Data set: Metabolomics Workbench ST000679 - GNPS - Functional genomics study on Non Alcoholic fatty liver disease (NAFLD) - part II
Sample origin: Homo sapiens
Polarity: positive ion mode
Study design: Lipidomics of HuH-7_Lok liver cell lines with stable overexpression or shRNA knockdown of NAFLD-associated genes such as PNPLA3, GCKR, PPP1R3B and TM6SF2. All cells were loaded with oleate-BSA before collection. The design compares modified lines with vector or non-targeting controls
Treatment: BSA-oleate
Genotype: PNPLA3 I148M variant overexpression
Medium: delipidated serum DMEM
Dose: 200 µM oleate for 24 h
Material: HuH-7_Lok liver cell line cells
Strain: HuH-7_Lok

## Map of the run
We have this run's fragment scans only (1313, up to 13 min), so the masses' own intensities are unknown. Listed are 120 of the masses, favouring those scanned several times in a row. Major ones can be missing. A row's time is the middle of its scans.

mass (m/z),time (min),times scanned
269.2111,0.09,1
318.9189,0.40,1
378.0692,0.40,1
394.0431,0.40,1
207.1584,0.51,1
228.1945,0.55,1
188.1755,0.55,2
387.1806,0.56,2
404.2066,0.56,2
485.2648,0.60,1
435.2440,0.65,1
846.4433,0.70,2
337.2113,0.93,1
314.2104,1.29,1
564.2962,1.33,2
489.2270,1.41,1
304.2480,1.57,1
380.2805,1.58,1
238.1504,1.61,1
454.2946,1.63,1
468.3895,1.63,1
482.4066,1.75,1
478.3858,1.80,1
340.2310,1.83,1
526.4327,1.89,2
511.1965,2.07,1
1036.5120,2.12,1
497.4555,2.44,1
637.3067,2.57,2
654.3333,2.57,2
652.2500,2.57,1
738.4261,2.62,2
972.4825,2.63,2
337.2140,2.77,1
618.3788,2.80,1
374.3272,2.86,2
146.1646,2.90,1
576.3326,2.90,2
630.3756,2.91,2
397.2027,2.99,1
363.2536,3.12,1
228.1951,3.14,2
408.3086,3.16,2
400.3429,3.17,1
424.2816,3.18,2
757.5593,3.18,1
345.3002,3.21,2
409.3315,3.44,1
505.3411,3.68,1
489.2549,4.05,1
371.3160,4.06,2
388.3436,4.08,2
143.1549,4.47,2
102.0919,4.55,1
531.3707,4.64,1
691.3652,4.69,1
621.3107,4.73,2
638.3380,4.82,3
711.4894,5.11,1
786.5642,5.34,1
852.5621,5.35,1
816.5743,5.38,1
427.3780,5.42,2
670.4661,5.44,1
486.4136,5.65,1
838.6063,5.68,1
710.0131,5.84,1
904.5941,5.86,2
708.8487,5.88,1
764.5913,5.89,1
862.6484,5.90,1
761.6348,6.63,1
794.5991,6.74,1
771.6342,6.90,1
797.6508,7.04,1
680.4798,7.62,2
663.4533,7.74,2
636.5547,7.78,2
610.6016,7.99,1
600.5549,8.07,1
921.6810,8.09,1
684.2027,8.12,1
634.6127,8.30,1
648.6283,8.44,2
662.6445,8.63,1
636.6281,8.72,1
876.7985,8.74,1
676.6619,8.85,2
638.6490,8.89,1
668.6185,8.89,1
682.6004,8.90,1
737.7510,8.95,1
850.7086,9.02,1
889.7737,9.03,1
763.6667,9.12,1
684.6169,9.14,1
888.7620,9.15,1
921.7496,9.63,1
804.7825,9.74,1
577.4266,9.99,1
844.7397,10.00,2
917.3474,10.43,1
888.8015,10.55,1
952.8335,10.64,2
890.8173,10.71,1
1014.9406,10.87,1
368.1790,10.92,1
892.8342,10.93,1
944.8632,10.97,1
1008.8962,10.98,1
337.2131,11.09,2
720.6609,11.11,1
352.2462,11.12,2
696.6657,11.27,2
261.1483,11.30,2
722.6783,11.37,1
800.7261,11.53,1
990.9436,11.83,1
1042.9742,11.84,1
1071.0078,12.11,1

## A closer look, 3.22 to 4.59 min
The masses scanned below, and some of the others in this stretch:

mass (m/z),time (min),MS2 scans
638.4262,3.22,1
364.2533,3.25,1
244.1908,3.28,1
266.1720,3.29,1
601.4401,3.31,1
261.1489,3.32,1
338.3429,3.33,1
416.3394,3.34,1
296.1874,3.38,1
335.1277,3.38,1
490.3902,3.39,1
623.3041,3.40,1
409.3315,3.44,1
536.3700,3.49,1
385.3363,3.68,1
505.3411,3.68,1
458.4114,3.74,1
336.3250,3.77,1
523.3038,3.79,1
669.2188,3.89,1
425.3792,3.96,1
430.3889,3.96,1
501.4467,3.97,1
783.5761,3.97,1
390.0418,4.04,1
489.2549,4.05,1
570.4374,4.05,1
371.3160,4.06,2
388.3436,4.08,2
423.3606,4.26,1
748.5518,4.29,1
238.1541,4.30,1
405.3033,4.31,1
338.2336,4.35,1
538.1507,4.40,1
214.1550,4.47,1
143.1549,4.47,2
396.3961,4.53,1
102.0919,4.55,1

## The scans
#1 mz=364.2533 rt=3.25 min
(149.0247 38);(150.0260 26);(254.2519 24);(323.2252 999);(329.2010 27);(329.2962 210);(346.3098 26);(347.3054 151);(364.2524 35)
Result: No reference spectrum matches. Candidate ion formulas, none certain: C18H38NO4S+, score 0.16.

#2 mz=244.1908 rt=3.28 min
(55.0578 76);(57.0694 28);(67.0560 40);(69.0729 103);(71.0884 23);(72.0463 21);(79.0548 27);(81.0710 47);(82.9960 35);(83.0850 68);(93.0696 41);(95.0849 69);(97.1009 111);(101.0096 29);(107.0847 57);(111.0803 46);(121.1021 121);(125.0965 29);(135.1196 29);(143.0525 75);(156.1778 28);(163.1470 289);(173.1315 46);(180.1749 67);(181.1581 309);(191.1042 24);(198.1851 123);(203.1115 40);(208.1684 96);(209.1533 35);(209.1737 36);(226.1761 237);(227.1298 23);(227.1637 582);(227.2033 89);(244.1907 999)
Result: Composition C13H26NO3+; not identified further. Likely class: Fatty Acyls.
Peaks:
  57.0694 = C4H9+
  79.0548 = C6H7+
  81.0710 = C6H9+
  83.0850 = C6H11+
  93.0696 = C7H9+
  95.0849 = C7H11+
  97.1009 = C7H13+
  107.0847 = C8H11+
  111.0803 = C7H11O+
  121.1021 = C9H13+
  125.0965 = C8H13O+
  163.1470 = C12H19+
  173.1315 = C13H17+
  180.1749 = C12H22N+
  181.1581 = C12H21O+
  198.1851 = C12H24NO+
  208.1684 = C13H22NO+
  209.1533 = C13H21O2+
  227.1637 = C13H23O3+
  244.1907 = C13H26NO3+ precursor
Candidates for C13H25NO3 [M+H]+, with the chance of each:
  13-amino-13-oxotridecanoic acid, NC(=O)CCCCCCCCCCCC(=O)O (in silico), p=0.11
  not listed, p=0.89

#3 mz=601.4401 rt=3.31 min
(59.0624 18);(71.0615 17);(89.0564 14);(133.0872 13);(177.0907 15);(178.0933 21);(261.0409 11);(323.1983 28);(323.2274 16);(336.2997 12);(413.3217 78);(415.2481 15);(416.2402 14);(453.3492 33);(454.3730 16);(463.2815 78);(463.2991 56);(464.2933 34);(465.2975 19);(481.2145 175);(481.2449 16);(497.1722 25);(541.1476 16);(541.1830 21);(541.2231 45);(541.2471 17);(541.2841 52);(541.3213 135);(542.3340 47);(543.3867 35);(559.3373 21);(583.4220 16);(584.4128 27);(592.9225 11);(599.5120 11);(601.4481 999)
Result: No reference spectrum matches. Formula: undetermined. Losses from the precursor: NH3 to 584.4128. Small ions: 71.0615 C3H7N2+.

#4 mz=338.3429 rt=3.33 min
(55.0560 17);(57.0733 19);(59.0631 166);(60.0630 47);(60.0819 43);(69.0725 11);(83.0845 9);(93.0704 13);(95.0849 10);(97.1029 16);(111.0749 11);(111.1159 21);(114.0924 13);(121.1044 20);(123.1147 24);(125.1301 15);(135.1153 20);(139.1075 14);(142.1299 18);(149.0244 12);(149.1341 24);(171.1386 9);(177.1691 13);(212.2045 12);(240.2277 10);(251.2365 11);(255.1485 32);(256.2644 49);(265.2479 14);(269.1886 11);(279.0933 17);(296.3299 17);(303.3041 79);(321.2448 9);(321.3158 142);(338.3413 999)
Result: Composition C22H44NO+; not identified further.

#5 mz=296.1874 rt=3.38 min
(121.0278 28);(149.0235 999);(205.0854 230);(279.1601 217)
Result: Likely Dibutyl phthalate, CCCCOC(=O)c1ccccc1C(=O)OCCCC or a close isomer (C16H22O4, [M+NH4]+). Likely class: Benzene and substituted derivatives.
Peaks:
  149.0235 = C8H5O3+
  279.1601 = C16H23O4+
Candidates for C16H22O4 [M+NH4]+, with the chance of each:
  Dibutyl phthalate, CCCCOC(=O)c1ccccc1C(=O)OCCCC, p=0.45
  Diisobutyl phthalate, CC(C)COC(=O)c1ccccc1C(=O)OCC(C)C, p=0.03
  not listed, p=0.52

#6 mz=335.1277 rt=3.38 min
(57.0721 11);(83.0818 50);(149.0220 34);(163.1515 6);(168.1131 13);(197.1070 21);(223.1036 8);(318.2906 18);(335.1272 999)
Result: Best ion formula, uncertain: C19H20NaO4+. This ion alone may not settle the call.

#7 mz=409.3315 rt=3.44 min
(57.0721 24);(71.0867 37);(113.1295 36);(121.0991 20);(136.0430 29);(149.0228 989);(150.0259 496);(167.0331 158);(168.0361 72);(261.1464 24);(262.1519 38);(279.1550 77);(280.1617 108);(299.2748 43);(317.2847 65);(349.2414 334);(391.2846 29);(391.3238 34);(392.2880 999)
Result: Best ion formula, uncertain: C25H45O4+. This ion alone may not settle the call.

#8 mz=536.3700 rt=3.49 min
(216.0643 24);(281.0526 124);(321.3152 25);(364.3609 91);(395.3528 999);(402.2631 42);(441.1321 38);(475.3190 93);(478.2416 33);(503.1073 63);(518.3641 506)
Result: lysophosphatidylethanolamine; LPE 22:1; C27H54NO7P; [M+H]+.
Peaks:
  395.3528 = C25H47O3+
  402.2631 = C17H41NO7P+
  475.3190 = C25H48O6P+
  518.3641 = C27H53NO6P+

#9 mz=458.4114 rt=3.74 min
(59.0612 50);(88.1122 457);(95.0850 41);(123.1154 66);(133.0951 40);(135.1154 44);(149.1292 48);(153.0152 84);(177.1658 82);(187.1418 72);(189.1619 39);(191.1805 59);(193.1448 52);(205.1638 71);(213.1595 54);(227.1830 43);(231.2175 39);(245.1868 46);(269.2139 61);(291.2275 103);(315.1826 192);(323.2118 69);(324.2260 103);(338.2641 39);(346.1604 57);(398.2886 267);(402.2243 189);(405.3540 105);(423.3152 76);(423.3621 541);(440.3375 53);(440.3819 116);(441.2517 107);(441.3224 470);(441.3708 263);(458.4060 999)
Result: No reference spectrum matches. Formula: undetermined. Small ions: 95.0850 C7H11+, 88.1122 C5H14N+, 59.0612 C2H7N2+.

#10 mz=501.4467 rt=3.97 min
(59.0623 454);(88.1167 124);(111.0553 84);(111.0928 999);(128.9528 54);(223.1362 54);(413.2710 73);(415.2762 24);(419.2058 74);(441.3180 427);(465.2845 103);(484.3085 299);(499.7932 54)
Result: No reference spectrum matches. Formula: undetermined. Small ions: 111.0928 C6H11N2+, 111.0553 C5H7N2O+.

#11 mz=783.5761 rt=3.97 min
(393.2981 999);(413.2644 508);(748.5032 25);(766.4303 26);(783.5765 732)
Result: Likely formula C46H80O8 ([M+Na]+, ion C46H80NaO8+). This scan alone may not settle the call.
Peaks:
  413.2644 = C24H38NaO4+
  783.5765 = C46H80NaO8+ precursor

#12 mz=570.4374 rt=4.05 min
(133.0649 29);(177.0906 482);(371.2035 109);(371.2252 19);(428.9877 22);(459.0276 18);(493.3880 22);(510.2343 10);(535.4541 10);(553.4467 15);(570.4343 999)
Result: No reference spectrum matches. Candidate ion formulas, none certain: C32H60NO7+, score 0.36.

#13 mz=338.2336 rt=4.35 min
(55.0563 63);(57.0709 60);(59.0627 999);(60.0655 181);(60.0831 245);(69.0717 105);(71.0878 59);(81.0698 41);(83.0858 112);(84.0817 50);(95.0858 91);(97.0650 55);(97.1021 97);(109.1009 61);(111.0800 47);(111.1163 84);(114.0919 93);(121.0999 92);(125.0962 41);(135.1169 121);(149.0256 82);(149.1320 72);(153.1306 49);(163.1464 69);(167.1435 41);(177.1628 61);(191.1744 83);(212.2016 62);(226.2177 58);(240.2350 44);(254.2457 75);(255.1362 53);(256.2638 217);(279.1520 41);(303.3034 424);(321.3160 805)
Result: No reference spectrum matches. Formula: undetermined. Small ions: 149.1320 C11H17+, 135.1169 C10H15+, 114.0919 C6H12NO+, 111.1163 C8H15+, 109.1009 C8H13+, 97.1021 C7H13+, 95.0858 C7H11+, 84.0817 C5H10N+, 83.0858 C6H11+, 57.0709 C4H9+.

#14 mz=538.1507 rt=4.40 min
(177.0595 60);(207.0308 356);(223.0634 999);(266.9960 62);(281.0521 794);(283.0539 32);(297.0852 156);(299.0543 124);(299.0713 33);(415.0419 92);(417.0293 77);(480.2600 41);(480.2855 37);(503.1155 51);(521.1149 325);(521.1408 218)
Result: Likely siloxane background ion.

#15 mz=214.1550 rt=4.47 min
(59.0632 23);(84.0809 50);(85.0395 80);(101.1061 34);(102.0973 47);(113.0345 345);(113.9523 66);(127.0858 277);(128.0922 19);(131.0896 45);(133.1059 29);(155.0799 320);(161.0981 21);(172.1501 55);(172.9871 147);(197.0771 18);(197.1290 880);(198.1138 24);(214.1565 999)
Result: Best ion formula, uncertain: C10H20N3O2+. This ion alone may not settle the call.
Peaks:
  84.0809 = C5H10N+
  85.0395 = C3H5N2O+
  113.0345 = C4H5N2O2+
  127.0858 = C6H11N2O+
  197.1290 = C10H17N2O2+
  214.1565 = C10H20N3O2+ precursor

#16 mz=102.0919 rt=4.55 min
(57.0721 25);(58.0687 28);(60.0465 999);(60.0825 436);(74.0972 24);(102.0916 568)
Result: Best ion formula, uncertain: C5H12NO+.

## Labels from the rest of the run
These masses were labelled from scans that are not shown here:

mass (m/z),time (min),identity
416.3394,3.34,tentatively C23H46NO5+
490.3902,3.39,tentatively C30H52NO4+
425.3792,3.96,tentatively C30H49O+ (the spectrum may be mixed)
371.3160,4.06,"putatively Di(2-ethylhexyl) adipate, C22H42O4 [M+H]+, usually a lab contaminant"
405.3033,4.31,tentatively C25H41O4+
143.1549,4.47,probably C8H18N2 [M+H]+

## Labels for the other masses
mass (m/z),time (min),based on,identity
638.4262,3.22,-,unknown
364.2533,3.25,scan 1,unknown
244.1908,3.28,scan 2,C13H26NO3+
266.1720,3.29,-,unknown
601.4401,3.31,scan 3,unknown
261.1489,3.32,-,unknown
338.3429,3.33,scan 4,probably C22H44NO+
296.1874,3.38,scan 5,"likely Dibutyl phthalate or an isomer, C16H22O4 [M+NH4]+, usually a lab contaminant"
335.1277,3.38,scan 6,tentatively C19H20NaO4+
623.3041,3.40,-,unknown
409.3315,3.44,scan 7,tentatively C25H45O4+
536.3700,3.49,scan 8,"LPE 22:1, C27H54NO7P [M+H]+"
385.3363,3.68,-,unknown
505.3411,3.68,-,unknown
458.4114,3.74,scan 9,unknown
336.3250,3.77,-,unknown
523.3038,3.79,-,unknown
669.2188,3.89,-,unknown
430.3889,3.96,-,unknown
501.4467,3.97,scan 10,unknown
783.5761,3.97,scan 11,probably C46H80O8 [M+Na]+
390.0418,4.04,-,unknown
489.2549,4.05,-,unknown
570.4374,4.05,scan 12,unknown
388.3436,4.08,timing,"probably [M+NH4]+ of the molecule that gives 371.3160 (putatively Di(2-ethylhexyl) adipate), usually a lab contaminant"
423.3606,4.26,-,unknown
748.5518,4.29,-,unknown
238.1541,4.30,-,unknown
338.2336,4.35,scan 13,unknown
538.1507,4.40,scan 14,probably a siloxane background ion
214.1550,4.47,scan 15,tentatively C10H20N3O2+
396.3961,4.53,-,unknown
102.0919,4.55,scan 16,tentatively C5H12NO+

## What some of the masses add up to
- At 4.06 min, 2 masses probably come from one molecule, putatively Di(2-ethylhexyl) adipate (C22H42O4), usually a lab contaminant: 371.3160 [M+H]+ and 388.3436 [M+NH4]+.